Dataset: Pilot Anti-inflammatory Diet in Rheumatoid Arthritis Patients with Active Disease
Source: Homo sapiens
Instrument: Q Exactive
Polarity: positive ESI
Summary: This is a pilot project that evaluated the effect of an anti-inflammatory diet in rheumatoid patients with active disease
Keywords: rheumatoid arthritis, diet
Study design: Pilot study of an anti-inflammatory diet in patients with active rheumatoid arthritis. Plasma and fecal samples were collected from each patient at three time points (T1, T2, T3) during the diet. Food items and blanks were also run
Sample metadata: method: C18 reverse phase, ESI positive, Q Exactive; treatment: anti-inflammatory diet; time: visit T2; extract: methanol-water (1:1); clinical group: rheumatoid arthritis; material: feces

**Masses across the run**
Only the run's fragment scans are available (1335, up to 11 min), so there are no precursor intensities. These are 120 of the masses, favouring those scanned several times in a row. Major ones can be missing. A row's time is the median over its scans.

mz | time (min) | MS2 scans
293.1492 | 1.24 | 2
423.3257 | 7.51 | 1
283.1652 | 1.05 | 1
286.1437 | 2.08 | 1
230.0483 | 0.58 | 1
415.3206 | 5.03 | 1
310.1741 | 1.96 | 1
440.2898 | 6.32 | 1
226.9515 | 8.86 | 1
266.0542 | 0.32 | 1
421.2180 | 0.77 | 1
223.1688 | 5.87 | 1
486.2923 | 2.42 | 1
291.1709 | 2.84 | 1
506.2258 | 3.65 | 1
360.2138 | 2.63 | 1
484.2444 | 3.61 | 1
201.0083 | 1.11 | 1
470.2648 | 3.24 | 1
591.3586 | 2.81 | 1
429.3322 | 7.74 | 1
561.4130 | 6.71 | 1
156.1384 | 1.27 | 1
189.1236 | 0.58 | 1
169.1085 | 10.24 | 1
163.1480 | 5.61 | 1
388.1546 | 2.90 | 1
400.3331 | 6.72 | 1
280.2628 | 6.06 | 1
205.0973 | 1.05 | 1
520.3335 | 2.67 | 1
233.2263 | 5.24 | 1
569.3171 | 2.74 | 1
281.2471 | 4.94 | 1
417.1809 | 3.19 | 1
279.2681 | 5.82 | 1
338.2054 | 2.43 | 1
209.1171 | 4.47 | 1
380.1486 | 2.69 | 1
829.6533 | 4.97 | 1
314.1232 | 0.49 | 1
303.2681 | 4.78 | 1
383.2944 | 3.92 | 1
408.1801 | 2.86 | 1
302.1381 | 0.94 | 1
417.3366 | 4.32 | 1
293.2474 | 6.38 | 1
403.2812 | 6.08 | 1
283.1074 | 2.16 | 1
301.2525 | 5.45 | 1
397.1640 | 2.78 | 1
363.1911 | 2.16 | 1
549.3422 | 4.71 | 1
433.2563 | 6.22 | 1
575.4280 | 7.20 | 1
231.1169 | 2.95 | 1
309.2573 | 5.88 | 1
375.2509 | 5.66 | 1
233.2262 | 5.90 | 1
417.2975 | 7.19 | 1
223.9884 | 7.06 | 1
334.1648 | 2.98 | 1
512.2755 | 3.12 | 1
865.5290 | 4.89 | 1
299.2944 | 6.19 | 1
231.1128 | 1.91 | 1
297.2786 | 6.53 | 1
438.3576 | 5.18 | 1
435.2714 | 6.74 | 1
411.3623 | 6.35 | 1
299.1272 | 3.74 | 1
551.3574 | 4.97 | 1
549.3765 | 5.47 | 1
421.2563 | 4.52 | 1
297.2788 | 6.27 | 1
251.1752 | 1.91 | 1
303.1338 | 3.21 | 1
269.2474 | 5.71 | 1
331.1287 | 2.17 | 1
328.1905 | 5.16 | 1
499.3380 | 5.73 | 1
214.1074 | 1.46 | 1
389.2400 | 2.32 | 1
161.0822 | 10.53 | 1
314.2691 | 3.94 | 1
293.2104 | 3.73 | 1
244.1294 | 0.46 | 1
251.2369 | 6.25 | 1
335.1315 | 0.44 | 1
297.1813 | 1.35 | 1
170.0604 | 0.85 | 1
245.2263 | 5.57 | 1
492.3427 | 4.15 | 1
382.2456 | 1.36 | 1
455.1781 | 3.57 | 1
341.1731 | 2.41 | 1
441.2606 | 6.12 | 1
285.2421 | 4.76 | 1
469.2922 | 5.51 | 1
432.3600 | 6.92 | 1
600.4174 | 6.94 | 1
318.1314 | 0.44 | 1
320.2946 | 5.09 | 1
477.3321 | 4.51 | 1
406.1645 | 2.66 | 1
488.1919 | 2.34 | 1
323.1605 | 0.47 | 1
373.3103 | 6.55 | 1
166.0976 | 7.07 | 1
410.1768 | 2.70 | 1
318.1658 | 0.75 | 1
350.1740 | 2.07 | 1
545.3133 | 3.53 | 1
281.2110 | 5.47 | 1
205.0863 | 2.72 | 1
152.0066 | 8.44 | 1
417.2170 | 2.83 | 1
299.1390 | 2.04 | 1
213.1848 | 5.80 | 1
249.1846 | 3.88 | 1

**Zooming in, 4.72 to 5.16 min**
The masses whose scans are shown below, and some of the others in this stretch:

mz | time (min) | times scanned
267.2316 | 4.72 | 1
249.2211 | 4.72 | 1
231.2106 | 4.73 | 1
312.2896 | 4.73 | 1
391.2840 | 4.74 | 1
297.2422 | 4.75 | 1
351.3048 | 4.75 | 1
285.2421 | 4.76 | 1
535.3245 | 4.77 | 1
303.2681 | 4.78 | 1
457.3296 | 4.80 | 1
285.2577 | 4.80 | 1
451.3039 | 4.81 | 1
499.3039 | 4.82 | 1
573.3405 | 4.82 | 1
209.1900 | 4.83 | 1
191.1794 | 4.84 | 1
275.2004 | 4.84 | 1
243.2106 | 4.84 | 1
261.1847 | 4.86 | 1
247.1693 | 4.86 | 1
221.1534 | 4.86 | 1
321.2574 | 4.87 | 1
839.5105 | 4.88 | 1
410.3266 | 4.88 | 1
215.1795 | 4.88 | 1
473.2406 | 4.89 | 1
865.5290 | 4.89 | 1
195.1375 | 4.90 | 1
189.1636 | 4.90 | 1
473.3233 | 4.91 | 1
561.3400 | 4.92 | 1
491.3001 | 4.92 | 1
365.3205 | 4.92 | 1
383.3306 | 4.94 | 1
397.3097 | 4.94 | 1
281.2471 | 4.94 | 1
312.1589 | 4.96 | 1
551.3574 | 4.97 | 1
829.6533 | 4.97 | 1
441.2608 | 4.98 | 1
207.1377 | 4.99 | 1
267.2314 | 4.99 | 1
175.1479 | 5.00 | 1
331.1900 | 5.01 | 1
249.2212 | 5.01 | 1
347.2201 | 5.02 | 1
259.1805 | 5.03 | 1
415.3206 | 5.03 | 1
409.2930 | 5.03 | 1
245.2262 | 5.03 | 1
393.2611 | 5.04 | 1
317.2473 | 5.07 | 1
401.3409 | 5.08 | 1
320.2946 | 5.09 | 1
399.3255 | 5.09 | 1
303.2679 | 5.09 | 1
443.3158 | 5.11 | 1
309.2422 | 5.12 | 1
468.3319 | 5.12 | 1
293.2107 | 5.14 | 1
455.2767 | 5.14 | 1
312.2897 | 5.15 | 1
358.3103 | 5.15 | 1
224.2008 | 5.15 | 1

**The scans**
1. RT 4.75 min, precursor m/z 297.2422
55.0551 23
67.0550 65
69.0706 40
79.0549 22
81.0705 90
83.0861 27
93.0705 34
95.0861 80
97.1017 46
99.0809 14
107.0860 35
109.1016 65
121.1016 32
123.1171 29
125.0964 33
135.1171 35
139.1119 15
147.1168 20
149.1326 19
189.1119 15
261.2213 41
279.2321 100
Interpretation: A weak lead: FA 18:1;O2, C18H34O4, [M+H-H2O]+.
Peaks: 55.0551 C4H7+ | 67.0550 C5H7+ | 69.0706 C5H9+ | 79.0549 C6H7+ | 81.0705 C6H9+ | 83.0861 C6H11+ | 93.0705 C7H9+ | 95.0861 C7H11+ | 97.1017 C7H13+ | 99.0809 C6H11O+ | 107.0860 C8H11+ | 109.1016 C8H13+ | 121.1016 C9H13+ | 123.1171 C9H15+ | 125.0964 C8H13O+ | 135.1171 C10H15+ | 139.1119 C9H15O+ | 147.1168 C11H15+ | 149.1326 C11H17+ | 261.2213 C18H29O+ loss of 2 H2O | 279.2321 C18H31O2+ loss of H2O

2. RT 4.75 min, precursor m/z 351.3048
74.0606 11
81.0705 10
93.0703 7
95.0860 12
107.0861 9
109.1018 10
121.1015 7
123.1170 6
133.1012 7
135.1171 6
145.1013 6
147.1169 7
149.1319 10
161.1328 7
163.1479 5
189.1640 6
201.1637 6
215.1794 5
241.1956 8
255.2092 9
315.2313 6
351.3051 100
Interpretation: Ion formula probably C26H39+.
Peaks: 81.0705 C6H9+ | 93.0703 C7H9+ | 95.0860 C7H11+ | 107.0861 C8H11+ | 109.1018 C8H13+ | 121.1015 C9H13+ | 123.1170 C9H15+ | 133.1012 C10H13+ | 135.1171 C10H15+ | 145.1013 C11H13+ | 147.1169 C11H15+ | 149.1319 C11H17+ | 161.1328 C12H17+ | 163.1479 C12H19+ | 189.1640 C14H21+ | 201.1637 C15H21+ | 215.1794 C16H23+ | 241.1956 C18H25+ | 351.3051 C26H39+ (precursor)

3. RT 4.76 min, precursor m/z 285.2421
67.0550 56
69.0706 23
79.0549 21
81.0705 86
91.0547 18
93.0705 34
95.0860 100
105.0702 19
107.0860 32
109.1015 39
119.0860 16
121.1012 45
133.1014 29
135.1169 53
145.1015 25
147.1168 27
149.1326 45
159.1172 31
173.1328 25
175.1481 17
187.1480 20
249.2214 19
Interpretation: The ion is C17H33O3+.
Peaks: 67.0550 C5H7+ | 69.0706 C5H9+ | 79.0549 C6H7+ | 81.0705 C6H9+ | 91.0547 C7H7+ | 93.0705 C7H9+ | 95.0860 C7H11+ | 105.0702 C8H9+ | 107.0860 C8H11+ | 109.1015 C8H13+ | 119.0860 C9H11+ | 121.1012 C9H13+ | 133.1014 C10H13+ | 135.1169 C10H15+ | 145.1015 C11H13+ | 147.1168 C11H15+ | 149.1326 C11H17+ | 187.1480 C14H19+ | 249.2214 C17H29O+ loss of 2 H2O

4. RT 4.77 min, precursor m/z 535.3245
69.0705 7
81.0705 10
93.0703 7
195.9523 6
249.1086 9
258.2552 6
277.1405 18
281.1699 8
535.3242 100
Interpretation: Ion formula probably C28H48NaO8+. A better scan would help confirm this.
Peaks: 69.0705 C5H9+ | 81.0705 C6H9+ | 93.0703 C7H9+ | 277.1405 C14H22NaO4+ | 535.3242 C28H48NaO8+ (precursor)

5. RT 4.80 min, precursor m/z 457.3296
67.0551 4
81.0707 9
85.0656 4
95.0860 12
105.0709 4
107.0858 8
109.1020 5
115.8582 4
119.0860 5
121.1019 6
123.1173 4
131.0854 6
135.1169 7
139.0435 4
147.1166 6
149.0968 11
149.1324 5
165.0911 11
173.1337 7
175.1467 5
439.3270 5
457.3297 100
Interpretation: Ion formula probably C29H45O4+. A better scan would help confirm this.
Peaks: 67.0551 C5H7+ | 81.0707 C6H9+ | 85.0656 C5H9O+ | 95.0860 C7H11+ | 105.0709 C8H9+ | 107.0858 C8H11+ | 109.1020 C8H13+ | 119.0860 C9H11+ | 121.1019 C9H13+ | 123.1173 C9H15+ | 131.0854 C10H11+ | 135.1169 C10H15+ | 147.1166 C11H15+ | 149.0968 C10H13O+ | 149.1324 C11H17+ | 165.0911 C10H13O2+ | 173.1337 C13H17+ | 457.3297 C29H45O4+ (precursor)
Candidates for C29H44O4 [M+H]+, with the chance of each: CC1(C(=O)O)CCC2(C)CCC3C(=CC(=O)C4C3(C)CCC3C(C)(C)C(O)CCC34C)C2C1 (10%) | CC(C)=CCCC1=C2C(CC3(C)C2CC(O)C2C4(C)CCC(O)C(C)C4CCC23C)OC1=O (6%) | none of these (84%)

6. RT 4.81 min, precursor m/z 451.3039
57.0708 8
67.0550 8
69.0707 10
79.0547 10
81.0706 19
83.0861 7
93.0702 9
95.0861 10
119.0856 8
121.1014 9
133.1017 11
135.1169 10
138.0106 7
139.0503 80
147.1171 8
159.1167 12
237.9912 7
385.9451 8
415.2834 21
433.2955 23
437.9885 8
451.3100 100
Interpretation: Precursor loses H2O to 433.2955, 2 H2O to 415.2834. Low-mass fragments fit 159.1167 C12H15+, 147.1171 C11H15+, 139.0503 C6H7N2O2+, 135.1169 C10H15+, 133.1017 C10H13+, 121.1014 C9H13+, 119.0856 C9H11+, 95.0861 C7H11+, 93.0702 C7H9+, 83.0861 C6H11+, 81.0706 C6H9+, 79.0547 C6H7+, 69.0707 C5H9+, 67.0550 C5H7+. Candidate ion formulas, none certain: C25H40N4NaO2+, score 0.09.

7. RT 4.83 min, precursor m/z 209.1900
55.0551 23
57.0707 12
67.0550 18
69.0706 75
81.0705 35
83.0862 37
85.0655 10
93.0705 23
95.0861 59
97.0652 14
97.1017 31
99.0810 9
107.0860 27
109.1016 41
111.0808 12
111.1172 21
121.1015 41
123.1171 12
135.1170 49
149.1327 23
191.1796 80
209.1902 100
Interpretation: Lipid FA 14:1 (C14H26O2, [M+H-H2O]+), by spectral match. Double-bond position and branching are not determined.
Peaks: 81.0705 C6H9+ | 83.0862 C6H11+ | 85.0655 C5H9O+ | 93.0705 C7H9+ | 95.0861 C7H11+ | 97.0652 C6H9O+ | 97.1017 C7H13+ | 99.0810 C6H11O+ | 107.0860 C8H11+ | 109.1016 C8H13+ | 111.0808 C7H11O+ loss of C7H14 | 111.1172 C8H15+ loss of C6H10O | 121.1015 C9H13+ loss of C5H12O | 123.1171 C9H15+ loss of C5H10O | 135.1170 C10H15+ loss of C4H10O | 149.1327 C11H17+ loss of C3H8O | 191.1796 C14H23+ loss of H2O | 209.1902 C14H25O+ (precursor)

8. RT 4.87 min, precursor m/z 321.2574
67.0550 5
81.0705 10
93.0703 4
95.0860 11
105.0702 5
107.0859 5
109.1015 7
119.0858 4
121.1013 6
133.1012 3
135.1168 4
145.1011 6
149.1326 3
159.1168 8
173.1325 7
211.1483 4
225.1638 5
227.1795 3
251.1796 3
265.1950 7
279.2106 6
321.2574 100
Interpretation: Ion formula probably C24H33+.
Peaks: 67.0550 C5H7+ | 81.0705 C6H9+ | 93.0703 C7H9+ | 95.0860 C7H11+ | 105.0702 C8H9+ | 107.0859 C8H11+ | 109.1015 C8H13+ | 119.0858 C9H11+ | 121.1013 C9H13+ | 133.1012 C10H13+ | 135.1168 C10H15+ | 145.1011 C11H13+ | 149.1326 C11H17+ | 159.1168 C12H15+ | 173.1325 C13H17+ | 211.1483 C16H19+ | 225.1638 C17H21+ loss of C7H12 | 227.1795 C17H23+ loss of C7H10 | 251.1796 C19H23+ loss of C5H10 | 265.1950 C20H25+ loss of C4H8 | 279.2106 C21H27+ loss of C3H6 | 321.2574 C24H33+ (precursor)

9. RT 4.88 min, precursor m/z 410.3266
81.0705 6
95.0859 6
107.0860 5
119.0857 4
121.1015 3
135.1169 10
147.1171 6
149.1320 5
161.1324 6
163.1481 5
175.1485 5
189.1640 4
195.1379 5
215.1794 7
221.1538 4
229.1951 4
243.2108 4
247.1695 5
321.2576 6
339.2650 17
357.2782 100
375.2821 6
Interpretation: [M+NH4]+ of C24H40O4; probably Deoxycholic acid, CC(CCC(=O)O)C1CCC2C3CCC4CC(O)CCC4(C)C3CC(O)C12C or a near isomer.
Peaks: 81.0705 C6H9+ | 95.0859 C7H11+ | 107.0860 C8H11+ | 135.1169 C10H15+ | 147.1171 C11H15+ | 149.1320 C11H17+ | 161.1324 C12H17+ | 163.1481 C12H19+ | 175.1485 C13H19+ | 189.1640 C14H21+ | 195.1379 C12H19O2+ | 215.1794 C16H23+ | 221.1538 C14H21O2+ | 321.2576 C24H33+ | 357.2782 C24H37O2+ loss of 2 H2O + NH3
Candidates for C24H40O4 [M+NH4]+, with the chance of each: Deoxycholic acid, CC(CCC(=O)O)C1CCC2C3CCC4CC(O)CCC4(C)C3CC(O)C12C (41%) | Hyodeoxycholic acid, CC(CCC(=O)O)C1CCC2C3CC(O)C4CC(O)CCC4(C)C3CCC12C (8%) | ChenoDeoxyCholic acid, CC(CCC(=O)O)C1CCC2C3C(O)CC4CC(O)CCC4(C)C3CCC12C (8%) | CC(CCC(=O)O)C1CCC2C3CCC4CC(O)CCC4(C)C3C(O)CC12C (4%) | 11beta,12beta-Dihydroxy-5beta-cholan-24-oic Acid, CC(CCC(=O)O)C1CCC2C3CCC4CCCCC4(C)C3C(O)C(O)C12C (4%) | none of these (35%)

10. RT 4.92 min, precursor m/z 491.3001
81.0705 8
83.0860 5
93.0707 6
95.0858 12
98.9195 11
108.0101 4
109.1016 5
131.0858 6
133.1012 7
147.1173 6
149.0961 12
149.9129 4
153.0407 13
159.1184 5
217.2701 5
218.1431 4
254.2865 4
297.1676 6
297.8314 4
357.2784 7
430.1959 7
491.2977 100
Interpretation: Low-mass fragments fit 149.0961 C10H13O+, 147.1173 C11H15+, 133.1012 C10H13+, 131.0858 C10H11+, 109.1016 C8H13+, 95.0858 C7H11+, 93.0707 C7H9+, 83.0860 C6H11+, 81.0705 C6H9+.

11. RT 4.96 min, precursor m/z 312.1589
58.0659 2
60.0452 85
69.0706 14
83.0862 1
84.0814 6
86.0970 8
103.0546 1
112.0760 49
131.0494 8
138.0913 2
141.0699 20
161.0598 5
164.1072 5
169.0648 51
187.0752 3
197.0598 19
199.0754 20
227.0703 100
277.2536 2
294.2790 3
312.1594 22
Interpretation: Tentatively Piperettine, O=C(C=CC=CC=Cc1ccc2c(c1)OCO2)N1CCCCC1 (C19H21NO3, [M+H]+).
Peaks: 60.0452 C2H6NO+ | 69.0706 C5H9+ | 84.0814 C5H10N+ | 86.0970 C5H12N+ | 112.0760 C6H10NO+ | 131.0494 C9H7O+ | 141.0699 C11H9+ | 161.0598 C10H9O2+ | 164.1072 C10H14NO+ | 169.0648 C12H9O+ | 197.0598 C13H9O2+ | 199.0754 C13H11O2+ | 227.0703 C14H11O3+ loss of C5H11N | 312.1594 C19H22NO3+ (precursor)
Candidates for C19H21NO3 [M+H]+, with the chance of each: Piperettine, O=C(C=CC=CC=Cc1ccc2c(c1)OCO2)N1CCCCC1 (70%) | none of these (30%)

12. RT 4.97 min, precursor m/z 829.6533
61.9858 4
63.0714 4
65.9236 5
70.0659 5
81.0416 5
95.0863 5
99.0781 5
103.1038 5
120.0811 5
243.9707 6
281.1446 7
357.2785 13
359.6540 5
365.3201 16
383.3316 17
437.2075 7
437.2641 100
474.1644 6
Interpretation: Low-mass fragments fit 120.0811 C8H10N+, 70.0659 C4H8N+.

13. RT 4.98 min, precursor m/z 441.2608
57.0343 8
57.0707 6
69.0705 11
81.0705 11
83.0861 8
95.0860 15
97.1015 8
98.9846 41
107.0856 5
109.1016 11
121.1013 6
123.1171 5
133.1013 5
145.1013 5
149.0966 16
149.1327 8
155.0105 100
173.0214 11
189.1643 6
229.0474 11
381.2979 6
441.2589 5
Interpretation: Probably LPG O-14:1, C20H41O8P, as [M+H]+.
Peaks: 57.0343 C3H5O+ | 57.0707 C4H9+ | 69.0705 C5H9+ | 81.0705 C6H9+ | 83.0861 C6H11+ | 95.0860 C7H11+ | 97.1015 C7H13+ | 98.9846 H4O4P+ | 107.0856 C8H11+ | 109.1016 C8H13+ | 121.1013 C9H13+ | 123.1171 C9H15+ | 133.1013 C10H13+ | 145.1013 C11H13+ | 149.0966 C10H13O+ | 149.1327 C11H17+ | 155.0105 C3H8O5P+ | 173.0214 C3H10O6P+ | 189.1643 C14H21+ | 229.0474 C6H14O7P+ | 441.2589 C20H42O8P+ (precursor)

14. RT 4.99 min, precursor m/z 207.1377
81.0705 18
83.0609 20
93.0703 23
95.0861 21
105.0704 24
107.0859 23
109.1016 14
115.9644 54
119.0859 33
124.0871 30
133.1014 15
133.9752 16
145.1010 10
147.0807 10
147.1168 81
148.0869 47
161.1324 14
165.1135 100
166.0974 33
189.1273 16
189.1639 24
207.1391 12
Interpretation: The ion is C13H19O2+.

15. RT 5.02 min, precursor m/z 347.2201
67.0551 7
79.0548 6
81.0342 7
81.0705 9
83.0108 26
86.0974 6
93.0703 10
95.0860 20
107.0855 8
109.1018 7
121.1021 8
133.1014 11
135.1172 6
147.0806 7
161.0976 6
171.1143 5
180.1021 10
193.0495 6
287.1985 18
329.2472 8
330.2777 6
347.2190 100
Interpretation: Low-mass fragments fit 135.1172 C10H15+, 133.1014 C10H13+, 121.1021 C9H13+, 109.1018 C8H13+, 107.0855 C8H11+, 95.0860 C7H11+, 93.0703 C7H9+, 81.0705 C6H9+, 81.0342 C5H5O+, 79.0548 C6H7+.

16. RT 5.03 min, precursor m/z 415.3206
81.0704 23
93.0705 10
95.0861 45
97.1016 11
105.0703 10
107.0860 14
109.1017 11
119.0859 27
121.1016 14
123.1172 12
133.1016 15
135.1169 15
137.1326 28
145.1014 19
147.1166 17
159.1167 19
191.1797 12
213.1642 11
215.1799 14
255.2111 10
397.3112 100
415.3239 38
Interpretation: The ion is C27H43O3+.
Peaks: 81.0704 C6H9+ | 93.0705 C7H9+ | 95.0861 C7H11+ | 97.1016 C7H13+ | 105.0703 C8H9+ | 107.0860 C8H11+ | 109.1017 C8H13+ | 119.0859 C9H11+ | 121.1016 C9H13+ | 123.1172 C9H15+ | 133.1016 C10H13+ | 135.1169 C10H15+ | 137.1326 C10H17+ | 145.1014 C11H13+ | 147.1166 C11H15+ | 159.1167 C12H15+ | 191.1797 C14H23+ | 213.1642 C16H21+ | 215.1799 C16H23+ | 255.2111 C19H27+ | 397.3112 C27H41O2+ loss of H2O | 415.3239 C27H43O3+ (precursor)

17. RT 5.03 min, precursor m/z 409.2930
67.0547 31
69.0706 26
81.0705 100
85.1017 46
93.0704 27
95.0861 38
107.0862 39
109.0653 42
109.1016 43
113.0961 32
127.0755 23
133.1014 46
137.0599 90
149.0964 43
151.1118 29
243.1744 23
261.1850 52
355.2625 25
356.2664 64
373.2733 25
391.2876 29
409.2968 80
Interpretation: Ion formula probably C24H41O5+. A better scan would help confirm this.
Peaks: 67.0547 C5H7+ | 69.0706 C5H9+ | 81.0705 C6H9+ | 85.1017 C6H13+ | 93.0704 C7H9+ | 95.0861 C7H11+ | 107.0862 C8H11+ | 109.0653 C7H9O+ | 109.1016 C8H13+ | 113.0961 C7H13O+ | 127.0755 C7H11O2+ | 133.1014 C10H13+ | 137.0599 C8H9O2+ | 149.0964 C10H13O+ | 151.1118 C10H15O+ | 261.1850 C17H25O2+ | 355.2625 C24H35O2+ loss of 3 H2O | 373.2733 C24H37O3+ loss of 2 H2O | 409.2968 C24H41O5+ (precursor)

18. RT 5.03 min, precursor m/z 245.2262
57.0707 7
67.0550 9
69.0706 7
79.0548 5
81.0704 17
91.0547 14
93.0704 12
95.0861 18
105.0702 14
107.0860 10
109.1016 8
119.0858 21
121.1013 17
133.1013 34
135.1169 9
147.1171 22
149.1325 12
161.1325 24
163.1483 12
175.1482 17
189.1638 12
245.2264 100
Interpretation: The ion is C18H29+.
Peaks: 57.0707 C4H9+ | 67.0550 C5H7+ | 69.0706 C5H9+ | 79.0548 C6H7+ | 81.0704 C6H9+ | 91.0547 C7H7+ | 93.0704 C7H9+ | 95.0861 C7H11+ | 105.0702 C8H9+ | 107.0860 C8H11+ | 109.1016 C8H13+ | 119.0858 C9H11+ | 121.1013 C9H13+ | 133.1013 C10H13+ | 135.1169 C10H15+ | 147.1171 C11H15+ loss of C7H14 | 149.1325 C11H17+ loss of C7H12 | 161.1325 C12H17+ loss of C6H12 | 163.1483 C12H19+ loss of C6H10 | 175.1482 C13H19+ loss of C5H10 | 189.1638 C14H21+ loss of C4H8 | 245.2264 C18H29+ (precursor)

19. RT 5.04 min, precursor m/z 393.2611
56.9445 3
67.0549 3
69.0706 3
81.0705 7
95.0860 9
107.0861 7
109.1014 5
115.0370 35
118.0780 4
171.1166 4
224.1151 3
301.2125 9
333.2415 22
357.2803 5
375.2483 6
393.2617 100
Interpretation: Ion formula probably C21H38NaO5+.
Peaks: 67.0549 C5H7+ | 69.0706 C5H9+ | 81.0705 C6H9+ | 95.0860 C7H11+ | 107.0861 C8H11+ | 109.1014 C8H13+ | 115.0370 C3H8NaO3+ | 118.0780 C9H10+• | 171.1166 C13H15+ | 333.2415 C19H34NaO3+ loss of C2H4O2 | 393.2617 C21H38NaO5+ (precursor)

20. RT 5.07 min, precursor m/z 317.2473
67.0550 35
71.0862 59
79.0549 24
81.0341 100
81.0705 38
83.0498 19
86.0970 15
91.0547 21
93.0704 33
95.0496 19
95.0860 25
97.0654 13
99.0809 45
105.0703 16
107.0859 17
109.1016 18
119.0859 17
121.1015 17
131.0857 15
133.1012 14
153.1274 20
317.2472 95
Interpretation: Low-mass fragments fit 153.1274 C10H17O+, 133.1012 C10H13+, 131.0857 C10H11+, 121.1015 C9H13+, 119.0859 C9H11+, 109.1016 C8H13+, 107.0859 C8H11+, 105.0703 C8H9+, 99.0809 C6H11O+, 97.0654 C6H9O+, 95.0860 C7H11+, 95.0496 C6H7O+, 93.0704 C7H9+, 91.0547 C7H7+, 86.0970 C5H12N+, 83.0498 C5H7O+, 81.0705 C6H9+, 81.0341 C5H5O+, 79.0549 C6H7+, 71.0862 C5H11+, 67.0550 C5H7+. Commonly read as 91.0547 (benzyl or tropylium), though other structures fit.

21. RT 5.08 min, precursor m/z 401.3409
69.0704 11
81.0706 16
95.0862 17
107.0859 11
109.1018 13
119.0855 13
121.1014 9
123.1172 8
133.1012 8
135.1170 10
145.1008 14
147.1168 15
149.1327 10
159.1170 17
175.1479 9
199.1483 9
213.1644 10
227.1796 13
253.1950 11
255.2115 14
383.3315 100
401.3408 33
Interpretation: The ion is C27H45O2+. Class: Steroids and steroid derivatives.
Peaks: 69.0704 C5H9+ | 81.0706 C6H9+ | 95.0862 C7H11+ | 107.0859 C8H11+ | 109.1018 C8H13+ | 119.0855 C9H11+ | 121.1014 C9H13+ | 123.1172 C9H15+ | 133.1012 C10H13+ | 135.1170 C10H15+ | 145.1008 C11H13+ | 147.1168 C11H15+ | 149.1327 C11H17+ | 159.1170 C12H15+ | 175.1479 C13H19+ | 199.1483 C15H19+ | 213.1644 C16H21+ | 227.1796 C17H23+ | 255.2115 C19H27+ | 383.3315 C27H43O+ loss of H2O | 401.3408 C27H45O2+ (precursor)

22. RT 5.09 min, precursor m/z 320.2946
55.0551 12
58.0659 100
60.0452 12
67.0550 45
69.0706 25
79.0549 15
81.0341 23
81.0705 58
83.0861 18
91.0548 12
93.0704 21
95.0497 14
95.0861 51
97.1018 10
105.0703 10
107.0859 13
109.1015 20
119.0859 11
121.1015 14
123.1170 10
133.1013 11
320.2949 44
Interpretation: The ion is C21H38NO+.
Peaks: 55.0551 C4H7+ | 58.0659 C3H8N+ | 60.0452 C2H6NO+ | 67.0550 C5H7+ | 69.0706 C5H9+ | 79.0549 C6H7+ | 81.0341 C5H5O+ | 81.0705 C6H9+ | 83.0861 C6H11+ | 91.0548 C7H7+ | 93.0704 C7H9+ | 95.0497 C6H7O+ | 95.0861 C7H11+ | 97.1018 C7H13+ | 105.0703 C8H9+ | 107.0859 C8H11+ | 109.1015 C8H13+ | 119.0859 C9H11+ | 121.1015 C9H13+ | 123.1170 C9H15+ | 133.1013 C10H13+ | 320.2949 C21H38NO+ (precursor)

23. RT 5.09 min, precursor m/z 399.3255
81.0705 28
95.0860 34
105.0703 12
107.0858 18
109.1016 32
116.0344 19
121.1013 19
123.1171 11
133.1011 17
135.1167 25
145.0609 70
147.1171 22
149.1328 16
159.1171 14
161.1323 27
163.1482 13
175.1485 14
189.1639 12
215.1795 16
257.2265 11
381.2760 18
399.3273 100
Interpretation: The ion is C27H43O2+. Class: Steroids and steroid derivatives.
Peaks: 81.0705 C6H9+ | 95.0860 C7H11+ | 105.0703 C8H9+ | 107.0858 C8H11+ | 109.1016 C8H13+ | 121.1013 C9H13+ | 123.1171 C9H15+ | 133.1011 C10H13+ | 135.1167 C10H15+ | 147.1171 C11H15+ | 149.1328 C11H17+ | 159.1171 C12H15+ | 161.1323 C12H17+ | 163.1482 C12H19+ | 175.1485 C13H19+ | 189.1639 C14H21+ | 215.1795 C16H23+ | 257.2265 C19H29+ | 399.3273 C27H43O2+ (precursor)
Candidates, with the chance of each: 3beta,7beta-Dihydroxy-5beta-cholestan-26-oic acid, CC(CCCC(C)C1CCC2C3C(O)CC4CC(O)CCC4(C)C3CCC12C)C(=O)O as [M+H-2H2O]+ (11%) | 3-hydroxy-5-cholestenoic acid, CC(CCCC(C)C1CCC2C3CC=C4CC(O)CCC4(C)C3CCC12C)C(=O)O as [M+H-H2O]+ (10%) | none of these (79%)

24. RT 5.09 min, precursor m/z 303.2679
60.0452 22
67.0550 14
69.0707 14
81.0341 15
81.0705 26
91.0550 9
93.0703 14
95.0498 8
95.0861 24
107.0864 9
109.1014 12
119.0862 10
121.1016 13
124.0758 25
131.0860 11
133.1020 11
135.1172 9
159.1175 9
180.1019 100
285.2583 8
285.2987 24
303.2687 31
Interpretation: The ion is C21H35O+.

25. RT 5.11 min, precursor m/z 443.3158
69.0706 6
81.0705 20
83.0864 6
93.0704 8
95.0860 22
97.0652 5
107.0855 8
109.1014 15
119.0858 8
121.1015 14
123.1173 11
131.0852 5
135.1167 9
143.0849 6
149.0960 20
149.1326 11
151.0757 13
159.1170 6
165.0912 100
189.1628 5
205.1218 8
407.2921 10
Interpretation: Ion formula probably C28H43O4+. A better scan would help confirm this.
Peaks: 69.0706 C5H9+ | 81.0705 C6H9+ | 83.0864 C6H11+ | 93.0704 C7H9+ | 95.0860 C7H11+ | 97.0652 C6H9O+ | 107.0855 C8H11+ | 109.1014 C8H13+ | 119.0858 C9H11+ | 121.1015 C9H13+ | 123.1173 C9H15+ | 131.0852 C10H11+ | 135.1167 C10H15+ | 143.0849 C11H11+ | 149.0960 C10H13O+ | 149.1326 C11H17+ | 151.0757 C9H11O2+ | 159.1170 C12H15+ | 165.0912 C10H13O2+ | 205.1218 C13H17O2+

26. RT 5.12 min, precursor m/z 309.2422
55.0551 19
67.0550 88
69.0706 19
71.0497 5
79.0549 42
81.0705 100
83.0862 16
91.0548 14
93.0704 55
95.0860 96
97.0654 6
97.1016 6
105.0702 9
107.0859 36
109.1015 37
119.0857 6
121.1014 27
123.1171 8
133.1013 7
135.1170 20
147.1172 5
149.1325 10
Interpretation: The ion is C19H33O3+.
Peaks: 55.0551 C4H7+ | 67.0550 C5H7+ | 69.0706 C5H9+ | 71.0497 C4H7O+ | 79.0549 C6H7+ | 81.0705 C6H9+ | 83.0862 C6H11+ | 91.0548 C7H7+ | 93.0704 C7H9+ | 95.0860 C7H11+ | 97.0654 C6H9O+ | 97.1016 C7H13+ | 105.0702 C8H9+ | 107.0859 C8H11+ | 109.1015 C8H13+ | 119.0857 C9H11+ | 121.1014 C9H13+ | 123.1171 C9H15+ | 133.1013 C10H13+ | 135.1170 C10H15+ | 147.1172 C11H15+ | 149.1325 C11H17+

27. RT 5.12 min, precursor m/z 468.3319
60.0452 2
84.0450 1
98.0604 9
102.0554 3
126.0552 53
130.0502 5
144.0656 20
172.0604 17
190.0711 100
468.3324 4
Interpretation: Low-mass fragments fit 144.0656 C6H10NO3+, 130.0502 C5H8NO3+, 126.0552 C6H8NO2+, 98.0604 C5H8NO+.

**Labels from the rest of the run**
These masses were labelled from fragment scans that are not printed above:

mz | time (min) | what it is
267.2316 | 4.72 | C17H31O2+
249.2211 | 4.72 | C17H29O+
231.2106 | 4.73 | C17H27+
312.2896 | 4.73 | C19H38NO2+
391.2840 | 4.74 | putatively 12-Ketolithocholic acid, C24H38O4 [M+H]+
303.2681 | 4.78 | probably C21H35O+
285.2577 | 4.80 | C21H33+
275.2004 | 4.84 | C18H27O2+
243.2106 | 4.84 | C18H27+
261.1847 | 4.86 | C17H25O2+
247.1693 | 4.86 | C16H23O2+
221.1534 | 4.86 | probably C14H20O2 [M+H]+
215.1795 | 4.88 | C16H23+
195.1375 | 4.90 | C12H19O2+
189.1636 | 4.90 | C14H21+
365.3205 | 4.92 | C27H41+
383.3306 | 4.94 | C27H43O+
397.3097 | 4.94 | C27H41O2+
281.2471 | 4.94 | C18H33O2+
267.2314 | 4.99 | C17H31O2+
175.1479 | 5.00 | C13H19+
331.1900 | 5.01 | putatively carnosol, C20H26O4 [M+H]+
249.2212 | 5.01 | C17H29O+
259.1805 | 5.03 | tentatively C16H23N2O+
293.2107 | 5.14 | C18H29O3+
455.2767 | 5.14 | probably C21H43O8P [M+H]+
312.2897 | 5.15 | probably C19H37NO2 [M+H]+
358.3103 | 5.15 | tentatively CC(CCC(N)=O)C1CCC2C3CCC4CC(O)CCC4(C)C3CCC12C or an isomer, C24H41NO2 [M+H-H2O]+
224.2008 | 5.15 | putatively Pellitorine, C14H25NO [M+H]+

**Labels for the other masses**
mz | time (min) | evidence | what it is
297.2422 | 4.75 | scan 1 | tentatively FA 18:1;O2, C18H34O4 [M+H-H2O]+
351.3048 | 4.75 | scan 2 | tentatively C26H39+
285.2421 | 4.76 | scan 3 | C17H33O3+
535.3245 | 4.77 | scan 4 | tentatively C28H48NaO8+
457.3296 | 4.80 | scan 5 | tentatively C29H45O4+
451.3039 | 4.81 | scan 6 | unlabelled
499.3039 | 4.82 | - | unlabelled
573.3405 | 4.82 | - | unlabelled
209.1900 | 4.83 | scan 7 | putatively FA 14:1, C14H26O2 [M+H-H2O]+
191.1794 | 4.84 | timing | probably [M+H-2H2O]+ of the molecule that gives 209.1900 (putatively FA 14:1)
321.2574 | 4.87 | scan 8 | tentatively C24H33+
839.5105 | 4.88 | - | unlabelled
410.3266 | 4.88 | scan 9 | likely Deoxycholic acid or an isomer, C24H40O4 [M+NH4]+
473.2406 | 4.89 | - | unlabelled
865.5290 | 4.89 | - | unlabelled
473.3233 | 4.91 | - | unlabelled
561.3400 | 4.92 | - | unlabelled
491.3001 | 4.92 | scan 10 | unlabelled
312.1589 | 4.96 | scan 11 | tentatively Piperettine, C19H21NO3 [M+H]+
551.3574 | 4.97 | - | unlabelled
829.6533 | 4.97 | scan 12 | unlabelled
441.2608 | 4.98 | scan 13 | likely LPG O-14:1, C20H41O8P [M+H]+
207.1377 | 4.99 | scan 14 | probably C13H19O2+
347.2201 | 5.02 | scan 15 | unlabelled
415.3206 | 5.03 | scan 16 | C27H43O3+
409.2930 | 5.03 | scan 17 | tentatively C24H41O5+
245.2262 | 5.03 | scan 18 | C18H29+
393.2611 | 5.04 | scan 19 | tentatively C21H38NaO5+
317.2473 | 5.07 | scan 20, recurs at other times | unlabelled (perhaps background, or a peak's tail)
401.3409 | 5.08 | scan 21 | C27H45O2+
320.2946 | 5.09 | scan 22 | C21H38NO+
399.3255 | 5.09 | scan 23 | C27H43O2+
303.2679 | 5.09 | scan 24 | probably C21H35O+
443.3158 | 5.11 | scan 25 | tentatively C28H43O4+
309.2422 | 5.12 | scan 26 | C19H33O3+
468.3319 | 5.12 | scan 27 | unlabelled

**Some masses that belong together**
- At 4.83 min, 2 masses probably come from one molecule, putatively FA 14:1 (C14H26O2): 209.1900 [M+H-H2O]+ and 191.1794 [M+H-2H2O]+.